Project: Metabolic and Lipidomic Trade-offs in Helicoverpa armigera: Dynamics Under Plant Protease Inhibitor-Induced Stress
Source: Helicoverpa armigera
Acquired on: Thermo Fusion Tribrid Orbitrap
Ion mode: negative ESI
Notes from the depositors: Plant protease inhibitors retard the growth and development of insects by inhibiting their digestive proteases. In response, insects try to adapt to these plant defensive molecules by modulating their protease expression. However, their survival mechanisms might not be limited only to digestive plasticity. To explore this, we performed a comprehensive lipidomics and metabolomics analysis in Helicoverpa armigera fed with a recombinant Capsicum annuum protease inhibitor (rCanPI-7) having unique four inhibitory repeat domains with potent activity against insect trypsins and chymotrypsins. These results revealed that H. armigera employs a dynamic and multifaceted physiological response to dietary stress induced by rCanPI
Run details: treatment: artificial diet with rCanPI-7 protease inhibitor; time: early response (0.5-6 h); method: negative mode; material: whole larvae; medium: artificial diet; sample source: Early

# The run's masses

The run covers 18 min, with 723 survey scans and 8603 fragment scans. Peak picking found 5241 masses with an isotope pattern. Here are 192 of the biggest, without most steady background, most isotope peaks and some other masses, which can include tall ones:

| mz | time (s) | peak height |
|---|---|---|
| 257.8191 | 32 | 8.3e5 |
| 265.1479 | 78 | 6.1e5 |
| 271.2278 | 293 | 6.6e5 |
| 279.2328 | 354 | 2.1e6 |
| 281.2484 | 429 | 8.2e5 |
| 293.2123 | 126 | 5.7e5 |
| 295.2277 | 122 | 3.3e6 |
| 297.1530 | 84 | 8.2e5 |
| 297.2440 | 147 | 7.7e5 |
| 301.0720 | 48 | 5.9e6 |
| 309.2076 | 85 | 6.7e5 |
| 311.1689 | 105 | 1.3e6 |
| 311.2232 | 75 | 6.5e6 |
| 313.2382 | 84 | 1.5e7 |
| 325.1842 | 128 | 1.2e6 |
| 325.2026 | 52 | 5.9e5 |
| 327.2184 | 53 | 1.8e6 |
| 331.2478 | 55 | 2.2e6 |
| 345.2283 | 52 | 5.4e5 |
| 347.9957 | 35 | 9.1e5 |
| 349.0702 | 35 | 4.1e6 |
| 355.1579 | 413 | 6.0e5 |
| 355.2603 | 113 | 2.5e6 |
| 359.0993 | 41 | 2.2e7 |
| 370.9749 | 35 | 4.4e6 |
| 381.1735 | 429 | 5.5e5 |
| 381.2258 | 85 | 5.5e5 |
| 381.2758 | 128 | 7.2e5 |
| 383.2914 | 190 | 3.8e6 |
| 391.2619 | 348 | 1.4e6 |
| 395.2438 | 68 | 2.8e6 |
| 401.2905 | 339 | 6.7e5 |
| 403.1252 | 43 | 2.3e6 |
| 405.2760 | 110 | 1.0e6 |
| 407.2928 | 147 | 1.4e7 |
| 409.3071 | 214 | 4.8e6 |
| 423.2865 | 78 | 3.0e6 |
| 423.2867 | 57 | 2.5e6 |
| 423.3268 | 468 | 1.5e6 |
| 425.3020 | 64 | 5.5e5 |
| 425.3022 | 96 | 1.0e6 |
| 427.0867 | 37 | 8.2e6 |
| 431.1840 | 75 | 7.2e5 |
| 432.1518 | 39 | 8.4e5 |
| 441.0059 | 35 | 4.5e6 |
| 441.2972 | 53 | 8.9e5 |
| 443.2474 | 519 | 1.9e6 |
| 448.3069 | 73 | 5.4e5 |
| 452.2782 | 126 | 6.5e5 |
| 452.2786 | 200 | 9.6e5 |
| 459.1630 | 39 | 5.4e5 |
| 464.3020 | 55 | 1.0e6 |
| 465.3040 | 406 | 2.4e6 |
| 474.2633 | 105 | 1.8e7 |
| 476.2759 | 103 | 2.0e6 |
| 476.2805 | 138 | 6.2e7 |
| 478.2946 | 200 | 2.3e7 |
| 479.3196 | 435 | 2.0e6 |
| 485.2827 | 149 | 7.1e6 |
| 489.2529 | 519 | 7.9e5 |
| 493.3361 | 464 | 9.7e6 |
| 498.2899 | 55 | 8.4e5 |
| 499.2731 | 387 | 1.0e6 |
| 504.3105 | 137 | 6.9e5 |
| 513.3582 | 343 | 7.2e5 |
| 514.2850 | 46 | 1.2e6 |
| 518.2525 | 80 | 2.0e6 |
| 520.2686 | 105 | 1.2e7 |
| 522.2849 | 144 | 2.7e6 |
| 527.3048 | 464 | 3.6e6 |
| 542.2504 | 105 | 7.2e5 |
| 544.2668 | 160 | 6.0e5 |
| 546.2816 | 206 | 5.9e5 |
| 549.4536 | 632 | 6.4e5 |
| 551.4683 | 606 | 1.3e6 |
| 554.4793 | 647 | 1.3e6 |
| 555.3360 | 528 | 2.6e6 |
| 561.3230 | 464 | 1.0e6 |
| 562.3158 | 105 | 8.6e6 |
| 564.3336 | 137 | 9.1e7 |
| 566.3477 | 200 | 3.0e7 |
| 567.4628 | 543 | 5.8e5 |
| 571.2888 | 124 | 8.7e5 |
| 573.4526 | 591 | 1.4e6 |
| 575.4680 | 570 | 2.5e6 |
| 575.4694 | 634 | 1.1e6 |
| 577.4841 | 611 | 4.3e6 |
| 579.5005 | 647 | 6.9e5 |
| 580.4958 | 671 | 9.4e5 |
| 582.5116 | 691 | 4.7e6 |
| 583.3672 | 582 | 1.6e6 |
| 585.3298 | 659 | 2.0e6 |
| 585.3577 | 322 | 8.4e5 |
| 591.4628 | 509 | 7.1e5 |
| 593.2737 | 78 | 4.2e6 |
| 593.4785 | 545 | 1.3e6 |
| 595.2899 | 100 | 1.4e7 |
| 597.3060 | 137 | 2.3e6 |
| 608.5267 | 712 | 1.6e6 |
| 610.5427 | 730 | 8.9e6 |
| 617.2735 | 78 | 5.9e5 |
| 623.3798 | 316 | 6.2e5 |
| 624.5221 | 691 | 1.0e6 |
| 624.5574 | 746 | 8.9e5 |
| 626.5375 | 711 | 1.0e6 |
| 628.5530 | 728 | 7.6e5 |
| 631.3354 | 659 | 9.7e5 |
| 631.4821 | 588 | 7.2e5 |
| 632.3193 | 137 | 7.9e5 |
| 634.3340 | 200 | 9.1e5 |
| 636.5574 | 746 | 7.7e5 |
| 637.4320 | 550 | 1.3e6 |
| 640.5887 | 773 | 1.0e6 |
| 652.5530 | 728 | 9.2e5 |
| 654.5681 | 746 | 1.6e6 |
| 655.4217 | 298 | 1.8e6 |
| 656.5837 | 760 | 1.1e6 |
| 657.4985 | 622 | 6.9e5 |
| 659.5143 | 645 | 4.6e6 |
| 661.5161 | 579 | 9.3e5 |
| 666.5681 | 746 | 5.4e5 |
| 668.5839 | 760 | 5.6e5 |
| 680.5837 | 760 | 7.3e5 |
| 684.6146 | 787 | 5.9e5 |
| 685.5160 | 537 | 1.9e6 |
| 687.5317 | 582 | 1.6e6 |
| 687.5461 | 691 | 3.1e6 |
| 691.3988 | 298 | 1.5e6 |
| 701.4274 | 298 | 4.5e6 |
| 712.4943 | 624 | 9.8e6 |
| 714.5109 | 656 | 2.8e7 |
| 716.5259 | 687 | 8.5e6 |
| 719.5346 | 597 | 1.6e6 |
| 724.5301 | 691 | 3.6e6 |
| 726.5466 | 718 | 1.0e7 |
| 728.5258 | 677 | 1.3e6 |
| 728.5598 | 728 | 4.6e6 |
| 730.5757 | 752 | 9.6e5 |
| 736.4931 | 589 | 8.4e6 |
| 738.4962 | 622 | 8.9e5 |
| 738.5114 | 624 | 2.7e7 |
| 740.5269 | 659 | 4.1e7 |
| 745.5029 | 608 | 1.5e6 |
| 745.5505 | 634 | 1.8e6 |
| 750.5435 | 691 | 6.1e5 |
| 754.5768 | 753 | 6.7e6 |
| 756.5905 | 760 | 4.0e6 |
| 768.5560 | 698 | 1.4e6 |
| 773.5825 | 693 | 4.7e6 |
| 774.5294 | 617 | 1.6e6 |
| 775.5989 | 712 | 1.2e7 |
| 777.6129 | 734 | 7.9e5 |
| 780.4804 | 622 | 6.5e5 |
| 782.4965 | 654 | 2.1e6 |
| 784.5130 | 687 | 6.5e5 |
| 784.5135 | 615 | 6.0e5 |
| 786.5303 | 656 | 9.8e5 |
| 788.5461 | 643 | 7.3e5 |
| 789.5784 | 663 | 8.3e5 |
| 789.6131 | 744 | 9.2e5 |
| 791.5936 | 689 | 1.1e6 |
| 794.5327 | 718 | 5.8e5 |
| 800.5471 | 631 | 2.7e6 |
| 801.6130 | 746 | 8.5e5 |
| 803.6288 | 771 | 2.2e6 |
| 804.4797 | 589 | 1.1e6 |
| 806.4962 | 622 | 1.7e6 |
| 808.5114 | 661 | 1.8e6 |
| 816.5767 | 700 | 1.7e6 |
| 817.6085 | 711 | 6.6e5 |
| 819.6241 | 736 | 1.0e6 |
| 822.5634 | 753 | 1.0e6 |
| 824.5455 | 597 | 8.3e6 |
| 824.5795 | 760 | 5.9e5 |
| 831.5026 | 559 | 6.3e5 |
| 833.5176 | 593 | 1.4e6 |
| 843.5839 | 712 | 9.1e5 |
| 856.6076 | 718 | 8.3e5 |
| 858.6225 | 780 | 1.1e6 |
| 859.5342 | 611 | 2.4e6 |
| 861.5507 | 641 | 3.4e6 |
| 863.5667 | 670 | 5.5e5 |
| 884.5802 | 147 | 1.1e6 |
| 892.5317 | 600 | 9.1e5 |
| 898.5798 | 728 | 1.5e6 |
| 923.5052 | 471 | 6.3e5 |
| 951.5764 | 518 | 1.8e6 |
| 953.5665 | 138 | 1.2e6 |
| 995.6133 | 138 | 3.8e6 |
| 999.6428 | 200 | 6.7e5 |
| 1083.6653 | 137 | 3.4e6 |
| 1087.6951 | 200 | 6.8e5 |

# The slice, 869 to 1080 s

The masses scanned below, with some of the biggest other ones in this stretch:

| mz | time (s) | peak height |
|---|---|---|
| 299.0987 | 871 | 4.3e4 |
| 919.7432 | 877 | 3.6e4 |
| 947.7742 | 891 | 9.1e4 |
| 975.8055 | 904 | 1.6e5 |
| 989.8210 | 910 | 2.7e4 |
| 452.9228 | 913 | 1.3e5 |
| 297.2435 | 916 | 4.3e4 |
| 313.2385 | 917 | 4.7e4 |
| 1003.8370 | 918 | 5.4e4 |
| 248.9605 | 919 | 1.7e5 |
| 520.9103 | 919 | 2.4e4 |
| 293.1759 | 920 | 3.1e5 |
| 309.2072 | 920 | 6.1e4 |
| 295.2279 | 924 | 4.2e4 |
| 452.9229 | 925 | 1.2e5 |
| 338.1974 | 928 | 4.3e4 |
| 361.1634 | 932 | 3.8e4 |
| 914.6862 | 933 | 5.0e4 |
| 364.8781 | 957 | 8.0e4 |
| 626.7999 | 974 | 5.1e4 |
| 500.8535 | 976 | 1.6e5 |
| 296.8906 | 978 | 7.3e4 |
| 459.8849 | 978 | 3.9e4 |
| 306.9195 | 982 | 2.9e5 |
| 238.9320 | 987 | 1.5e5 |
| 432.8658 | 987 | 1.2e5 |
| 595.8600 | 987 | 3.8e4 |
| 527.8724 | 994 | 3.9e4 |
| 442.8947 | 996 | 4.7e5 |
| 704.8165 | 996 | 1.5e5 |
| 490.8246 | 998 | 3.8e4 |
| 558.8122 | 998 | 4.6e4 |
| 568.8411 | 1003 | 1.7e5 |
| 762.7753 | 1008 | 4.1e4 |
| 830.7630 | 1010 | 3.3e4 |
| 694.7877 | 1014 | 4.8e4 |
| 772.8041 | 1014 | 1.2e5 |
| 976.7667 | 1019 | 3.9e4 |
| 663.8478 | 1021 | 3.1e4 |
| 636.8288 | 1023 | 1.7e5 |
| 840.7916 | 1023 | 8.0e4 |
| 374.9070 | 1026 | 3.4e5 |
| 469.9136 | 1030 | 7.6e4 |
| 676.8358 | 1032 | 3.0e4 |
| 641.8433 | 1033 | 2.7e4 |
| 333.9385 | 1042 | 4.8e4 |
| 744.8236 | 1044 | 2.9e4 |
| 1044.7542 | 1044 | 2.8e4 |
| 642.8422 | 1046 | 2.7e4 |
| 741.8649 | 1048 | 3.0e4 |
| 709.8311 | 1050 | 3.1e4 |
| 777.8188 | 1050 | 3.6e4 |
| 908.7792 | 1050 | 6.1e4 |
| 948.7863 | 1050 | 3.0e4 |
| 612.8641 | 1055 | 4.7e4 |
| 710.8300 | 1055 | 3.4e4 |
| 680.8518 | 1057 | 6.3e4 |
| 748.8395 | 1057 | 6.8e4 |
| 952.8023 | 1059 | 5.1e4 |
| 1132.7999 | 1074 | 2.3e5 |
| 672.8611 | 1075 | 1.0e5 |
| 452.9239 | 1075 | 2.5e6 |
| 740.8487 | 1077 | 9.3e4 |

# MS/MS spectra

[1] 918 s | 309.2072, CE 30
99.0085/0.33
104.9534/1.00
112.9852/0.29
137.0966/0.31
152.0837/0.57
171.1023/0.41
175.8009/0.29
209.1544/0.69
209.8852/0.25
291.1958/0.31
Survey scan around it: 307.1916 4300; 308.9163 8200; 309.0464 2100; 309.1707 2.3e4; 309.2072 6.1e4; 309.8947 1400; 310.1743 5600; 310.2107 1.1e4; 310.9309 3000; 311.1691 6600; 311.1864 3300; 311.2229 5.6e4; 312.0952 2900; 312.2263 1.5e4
Ion formula C18H29O4-; adduct and structure open. A better scan would help confirm this.
Peak assignments: 99.0085 C4H3O3-; 137.0966 C9H13O-; 152.0837 C9H12O2-•; 171.1023 C9H15O3-; 209.1544 C13H21O2-; 291.1958 C18H27O3- (loss of H2O)

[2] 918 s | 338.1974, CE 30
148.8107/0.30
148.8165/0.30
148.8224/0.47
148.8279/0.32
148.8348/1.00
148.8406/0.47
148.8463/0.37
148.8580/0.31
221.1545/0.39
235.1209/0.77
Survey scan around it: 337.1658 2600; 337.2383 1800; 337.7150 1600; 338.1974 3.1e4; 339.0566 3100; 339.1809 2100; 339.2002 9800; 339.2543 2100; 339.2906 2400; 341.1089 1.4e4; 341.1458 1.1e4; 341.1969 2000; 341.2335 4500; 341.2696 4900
Tentative composition C18H28NO5-. A better scan would help confirm this. Much of the strong signal is not assigned to this ion.

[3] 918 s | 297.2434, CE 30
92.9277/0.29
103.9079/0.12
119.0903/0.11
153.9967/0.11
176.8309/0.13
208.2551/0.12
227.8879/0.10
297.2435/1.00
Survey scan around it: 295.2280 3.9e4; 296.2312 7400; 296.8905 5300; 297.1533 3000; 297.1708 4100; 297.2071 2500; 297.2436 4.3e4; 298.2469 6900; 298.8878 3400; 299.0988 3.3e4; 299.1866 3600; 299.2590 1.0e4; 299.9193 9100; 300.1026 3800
Tentative composition C18H33O3-.

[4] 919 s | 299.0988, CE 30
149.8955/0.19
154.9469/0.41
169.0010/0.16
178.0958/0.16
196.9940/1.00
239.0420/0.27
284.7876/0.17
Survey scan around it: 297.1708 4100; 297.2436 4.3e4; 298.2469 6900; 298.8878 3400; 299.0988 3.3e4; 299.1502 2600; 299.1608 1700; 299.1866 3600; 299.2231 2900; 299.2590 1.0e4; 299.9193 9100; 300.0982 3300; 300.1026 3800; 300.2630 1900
Tentative composition C10H19O10-. A better scan would help confirm this.

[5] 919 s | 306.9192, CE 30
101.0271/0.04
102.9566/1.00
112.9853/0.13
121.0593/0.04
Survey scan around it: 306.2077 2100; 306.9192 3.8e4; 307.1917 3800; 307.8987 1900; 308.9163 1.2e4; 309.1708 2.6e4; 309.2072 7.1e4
Likely inorganic or metal-containing ion.

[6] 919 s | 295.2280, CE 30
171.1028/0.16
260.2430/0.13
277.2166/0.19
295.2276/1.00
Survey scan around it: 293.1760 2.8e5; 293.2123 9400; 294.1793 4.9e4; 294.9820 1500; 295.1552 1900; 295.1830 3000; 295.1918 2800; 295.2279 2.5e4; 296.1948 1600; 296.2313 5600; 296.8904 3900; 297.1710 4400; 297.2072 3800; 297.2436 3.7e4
Ion formula C18H31O3-; adduct and structure open. Class: Fatty Acyls.
Peak assignments: 171.1028 C9H15O3-; 277.2166 C18H29O2- (loss of H2O); 295.2276 precursor

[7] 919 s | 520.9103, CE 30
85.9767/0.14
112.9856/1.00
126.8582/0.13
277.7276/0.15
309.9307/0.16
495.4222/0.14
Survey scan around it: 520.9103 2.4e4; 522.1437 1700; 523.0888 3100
Likely inorganic or metal-containing ion.

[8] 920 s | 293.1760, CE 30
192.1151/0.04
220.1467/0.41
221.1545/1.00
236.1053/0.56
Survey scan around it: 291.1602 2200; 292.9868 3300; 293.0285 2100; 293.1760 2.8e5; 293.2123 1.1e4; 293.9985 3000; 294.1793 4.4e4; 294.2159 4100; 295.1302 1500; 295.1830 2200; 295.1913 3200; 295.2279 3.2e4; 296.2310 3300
Formula only (level 4): ion C17H25O4-; adduct uncertain.
Peak assignments: 220.1467 C14H20O2-•; 221.1545 C14H21O2- (loss of C3H4O2); 236.1053 C13H16O4-•

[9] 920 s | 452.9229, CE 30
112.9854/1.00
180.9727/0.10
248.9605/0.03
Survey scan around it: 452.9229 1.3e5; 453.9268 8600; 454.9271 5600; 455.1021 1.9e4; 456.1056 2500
Reads as salt cluster ion (C7H7O14Na6-).

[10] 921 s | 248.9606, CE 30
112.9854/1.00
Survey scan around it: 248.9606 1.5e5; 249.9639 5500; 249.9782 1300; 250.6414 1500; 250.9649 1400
Likely inorganic or metal-containing ion. A better scan would help confirm this.

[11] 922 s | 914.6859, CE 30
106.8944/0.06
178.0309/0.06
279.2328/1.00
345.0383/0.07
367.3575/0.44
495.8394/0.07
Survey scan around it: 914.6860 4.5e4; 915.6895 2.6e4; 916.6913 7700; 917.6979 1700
Likely the lipid PC 42:2 (C50H96NO8P, [M+HCOO]-).
Peak assignments: 279.2328 C18H31O2-; 345.0383 C13H14O9P-; 367.3575 C24H47O2-

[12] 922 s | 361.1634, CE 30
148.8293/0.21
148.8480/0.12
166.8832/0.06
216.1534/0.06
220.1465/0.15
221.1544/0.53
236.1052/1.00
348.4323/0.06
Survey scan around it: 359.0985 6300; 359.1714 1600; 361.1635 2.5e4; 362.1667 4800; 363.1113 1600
Tentatively CC(C)(C)C1=CC(O)(CCC(=O)O)C=C(C(C)(C)C)C1=O (C17H26O4, [M-H+HCOONa]-). Another ion of the same compound would help confirm this.
Peak assignments: 220.1465 C14H20O2-•; 221.1544 C14H21O2-; 236.1052 C13H16O4-•

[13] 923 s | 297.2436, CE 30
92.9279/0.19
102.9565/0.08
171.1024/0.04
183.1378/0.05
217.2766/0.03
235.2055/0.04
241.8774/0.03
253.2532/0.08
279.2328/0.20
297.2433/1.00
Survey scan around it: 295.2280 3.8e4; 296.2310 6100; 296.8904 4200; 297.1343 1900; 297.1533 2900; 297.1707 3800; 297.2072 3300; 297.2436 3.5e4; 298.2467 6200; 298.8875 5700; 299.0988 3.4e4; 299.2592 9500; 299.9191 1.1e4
Tentative composition C18H33O3-.
Peak assignments: 171.1024 C9H15O3-; 235.2055 C16H27O- (loss of C2H6O2); 253.2532 C17H33O- (loss of CO2); 279.2328 C18H31O2- (loss of H2O); 297.2433 precursor

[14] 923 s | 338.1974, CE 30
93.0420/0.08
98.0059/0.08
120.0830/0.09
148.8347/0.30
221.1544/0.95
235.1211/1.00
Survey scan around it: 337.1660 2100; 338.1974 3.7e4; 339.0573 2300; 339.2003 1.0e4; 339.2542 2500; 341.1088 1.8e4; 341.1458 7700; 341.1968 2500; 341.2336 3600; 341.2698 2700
Tentative composition C18H28NO5-. A better scan would help confirm this.
Peak assignments: 221.1544 C14H21O2-; 235.1211 C13H17NO3-•

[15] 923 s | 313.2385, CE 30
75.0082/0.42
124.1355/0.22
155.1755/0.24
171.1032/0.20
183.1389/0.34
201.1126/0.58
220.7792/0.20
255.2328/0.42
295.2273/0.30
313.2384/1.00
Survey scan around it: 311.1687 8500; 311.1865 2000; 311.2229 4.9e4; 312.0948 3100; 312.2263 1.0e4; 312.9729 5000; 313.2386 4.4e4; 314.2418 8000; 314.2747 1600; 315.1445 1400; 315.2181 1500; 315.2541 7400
Ion formula C18H33O4-; adduct and structure open. Class: Fatty Acyls.
Peak assignments: 75.0082 C2H3O3-; 171.1032 C9H15O3-; 183.1389 C11H19O2-; 201.1126 C10H17O4-; 255.2328 C16H31O2- (loss of C2H2O2); 295.2273 C18H31O3- (loss of H2O); 313.2384 precursor

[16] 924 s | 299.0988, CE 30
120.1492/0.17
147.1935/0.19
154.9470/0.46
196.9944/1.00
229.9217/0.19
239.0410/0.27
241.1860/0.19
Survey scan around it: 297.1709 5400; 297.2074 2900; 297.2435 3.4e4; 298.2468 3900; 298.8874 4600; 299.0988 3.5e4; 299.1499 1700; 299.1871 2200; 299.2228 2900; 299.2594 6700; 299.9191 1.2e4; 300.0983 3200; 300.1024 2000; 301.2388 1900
Tentative composition C10H19O10-. A better scan would help confirm this.
Peak assignments: 239.0410 C7H11O9- (loss of C3H8O)

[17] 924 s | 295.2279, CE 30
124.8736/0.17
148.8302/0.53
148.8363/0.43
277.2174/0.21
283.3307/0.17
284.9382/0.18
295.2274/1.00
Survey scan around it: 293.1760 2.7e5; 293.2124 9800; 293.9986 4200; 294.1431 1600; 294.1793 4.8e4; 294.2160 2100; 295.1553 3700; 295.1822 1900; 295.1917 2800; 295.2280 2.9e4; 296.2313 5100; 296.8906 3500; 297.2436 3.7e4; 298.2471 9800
Tentative composition C18H31O3-. Much of the strong signal is not assigned to this ion.

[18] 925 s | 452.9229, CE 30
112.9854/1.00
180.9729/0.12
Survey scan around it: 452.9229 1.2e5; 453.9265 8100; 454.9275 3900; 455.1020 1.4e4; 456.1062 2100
Reads as salt cluster ion (C7H7O14Na6-).

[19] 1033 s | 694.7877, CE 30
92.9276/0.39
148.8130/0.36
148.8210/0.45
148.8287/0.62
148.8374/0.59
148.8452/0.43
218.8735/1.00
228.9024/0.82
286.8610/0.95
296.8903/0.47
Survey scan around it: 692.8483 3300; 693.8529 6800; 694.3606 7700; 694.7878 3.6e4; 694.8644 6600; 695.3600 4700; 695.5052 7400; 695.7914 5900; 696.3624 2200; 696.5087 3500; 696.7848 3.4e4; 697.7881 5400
Likely inorganic or metal-containing ion.

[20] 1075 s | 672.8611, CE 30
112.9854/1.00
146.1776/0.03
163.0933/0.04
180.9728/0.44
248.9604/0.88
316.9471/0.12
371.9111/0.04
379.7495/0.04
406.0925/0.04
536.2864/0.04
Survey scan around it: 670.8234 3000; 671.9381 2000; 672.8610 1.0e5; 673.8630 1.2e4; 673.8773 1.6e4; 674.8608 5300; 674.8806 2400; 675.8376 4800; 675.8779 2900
Likely inorganic or metal-containing ion.

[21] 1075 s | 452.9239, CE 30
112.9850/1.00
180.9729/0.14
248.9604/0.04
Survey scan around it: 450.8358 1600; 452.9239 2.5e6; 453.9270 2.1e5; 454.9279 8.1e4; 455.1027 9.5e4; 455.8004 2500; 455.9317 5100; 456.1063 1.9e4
Likely inorganic or metal-containing ion.

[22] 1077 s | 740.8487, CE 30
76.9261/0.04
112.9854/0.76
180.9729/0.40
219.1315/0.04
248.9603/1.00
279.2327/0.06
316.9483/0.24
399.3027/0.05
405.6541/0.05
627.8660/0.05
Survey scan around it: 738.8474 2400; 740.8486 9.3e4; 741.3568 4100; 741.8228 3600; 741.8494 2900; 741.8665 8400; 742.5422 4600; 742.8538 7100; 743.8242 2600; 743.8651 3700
Reads as salt cluster ion (C11H11O22Na9K-).

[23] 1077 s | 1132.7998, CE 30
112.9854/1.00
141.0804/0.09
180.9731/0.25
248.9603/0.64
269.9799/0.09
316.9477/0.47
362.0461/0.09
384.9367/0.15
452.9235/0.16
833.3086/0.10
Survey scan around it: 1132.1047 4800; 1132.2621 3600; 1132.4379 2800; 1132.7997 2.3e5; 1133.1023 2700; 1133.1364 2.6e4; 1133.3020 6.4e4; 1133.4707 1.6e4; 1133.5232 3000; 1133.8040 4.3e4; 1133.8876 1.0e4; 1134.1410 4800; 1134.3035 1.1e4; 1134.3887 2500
Reads as salt cluster ion (C17H15O32F3Na15-).

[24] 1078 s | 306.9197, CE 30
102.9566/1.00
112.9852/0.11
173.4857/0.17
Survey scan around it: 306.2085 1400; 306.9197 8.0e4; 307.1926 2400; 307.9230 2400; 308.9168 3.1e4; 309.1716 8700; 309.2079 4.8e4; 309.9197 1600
Reads as salt cluster ion (C4H4O8ClNa4-). A better scan would help confirm this.

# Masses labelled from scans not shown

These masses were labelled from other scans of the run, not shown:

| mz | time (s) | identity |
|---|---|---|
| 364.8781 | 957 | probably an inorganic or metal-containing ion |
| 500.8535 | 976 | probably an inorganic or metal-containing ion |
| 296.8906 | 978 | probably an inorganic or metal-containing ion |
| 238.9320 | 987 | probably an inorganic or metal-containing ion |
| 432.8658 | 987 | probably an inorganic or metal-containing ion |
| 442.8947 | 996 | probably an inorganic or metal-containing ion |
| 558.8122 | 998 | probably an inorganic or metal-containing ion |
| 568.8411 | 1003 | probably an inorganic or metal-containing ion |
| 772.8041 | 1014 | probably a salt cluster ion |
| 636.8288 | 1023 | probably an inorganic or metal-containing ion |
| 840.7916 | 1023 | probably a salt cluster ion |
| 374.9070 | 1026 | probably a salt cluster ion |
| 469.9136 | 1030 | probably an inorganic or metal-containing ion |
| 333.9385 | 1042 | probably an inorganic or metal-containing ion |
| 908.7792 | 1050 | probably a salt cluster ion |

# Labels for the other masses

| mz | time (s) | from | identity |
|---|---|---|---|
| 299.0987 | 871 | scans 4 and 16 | tentatively C10H19O10- |
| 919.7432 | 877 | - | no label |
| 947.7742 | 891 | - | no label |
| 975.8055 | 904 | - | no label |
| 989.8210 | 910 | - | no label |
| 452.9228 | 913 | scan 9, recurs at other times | probably a salt cluster ion (perhaps background, or a peak's tail) |
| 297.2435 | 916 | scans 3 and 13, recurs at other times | tentatively C18H33O3- (perhaps background, or a peak's tail) |
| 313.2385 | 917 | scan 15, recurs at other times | C18H33O4- (perhaps background, or a peak's tail) |
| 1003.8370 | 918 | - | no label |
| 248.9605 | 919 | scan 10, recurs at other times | probably an inorganic or metal-containing ion (perhaps background, or a peak's tail) |
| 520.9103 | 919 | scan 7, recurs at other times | probably an inorganic or metal-containing ion (perhaps background, or a peak's tail) |
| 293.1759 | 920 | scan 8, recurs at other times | C17H25O4- (perhaps background, or a peak's tail) |
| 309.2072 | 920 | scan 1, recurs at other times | probably C18H29O4- (perhaps background, or a peak's tail) |
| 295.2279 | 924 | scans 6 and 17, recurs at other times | C18H31O3- (perhaps background, or a peak's tail) |
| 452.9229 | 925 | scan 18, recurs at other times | probably a salt cluster ion (perhaps background, or a peak's tail) |
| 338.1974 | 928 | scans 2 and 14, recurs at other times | tentatively C18H28NO5- (the spectrum may be mixed) (perhaps background, or a peak's tail) |
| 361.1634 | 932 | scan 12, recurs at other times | tentatively CC(C)(C)C1=CC(O)(CCC(=O)O)C=C(C(C)(C)C)C1=O, C17H26O4 [M-H+HCOONa]-, usually a lab contaminant (perhaps background, or a peak's tail) |
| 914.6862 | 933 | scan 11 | likely PC 42:2, C50H96NO8P [M+HCOO]- |
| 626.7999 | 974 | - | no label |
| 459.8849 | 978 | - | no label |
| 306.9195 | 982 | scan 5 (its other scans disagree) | probably an inorganic or metal-containing ion |
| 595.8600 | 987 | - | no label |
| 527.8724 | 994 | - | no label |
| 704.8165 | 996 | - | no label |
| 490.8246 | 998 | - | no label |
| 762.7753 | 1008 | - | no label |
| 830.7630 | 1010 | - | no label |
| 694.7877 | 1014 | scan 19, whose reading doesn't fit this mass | no label |
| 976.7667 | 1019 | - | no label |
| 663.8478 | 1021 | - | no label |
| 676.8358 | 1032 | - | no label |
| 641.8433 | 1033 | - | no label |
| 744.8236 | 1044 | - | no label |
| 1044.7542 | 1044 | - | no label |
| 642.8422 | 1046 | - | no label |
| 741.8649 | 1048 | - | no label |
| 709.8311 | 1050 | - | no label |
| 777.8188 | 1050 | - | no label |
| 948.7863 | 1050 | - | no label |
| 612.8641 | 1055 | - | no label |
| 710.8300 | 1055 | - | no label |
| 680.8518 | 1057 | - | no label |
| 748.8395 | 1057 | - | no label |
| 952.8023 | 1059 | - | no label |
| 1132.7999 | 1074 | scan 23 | probably a salt cluster ion |
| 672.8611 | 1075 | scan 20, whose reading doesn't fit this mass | no label |
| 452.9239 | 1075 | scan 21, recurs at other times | probably an inorganic or metal-containing ion (perhaps background, or a peak's tail) |
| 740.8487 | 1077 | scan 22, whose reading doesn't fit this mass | no label |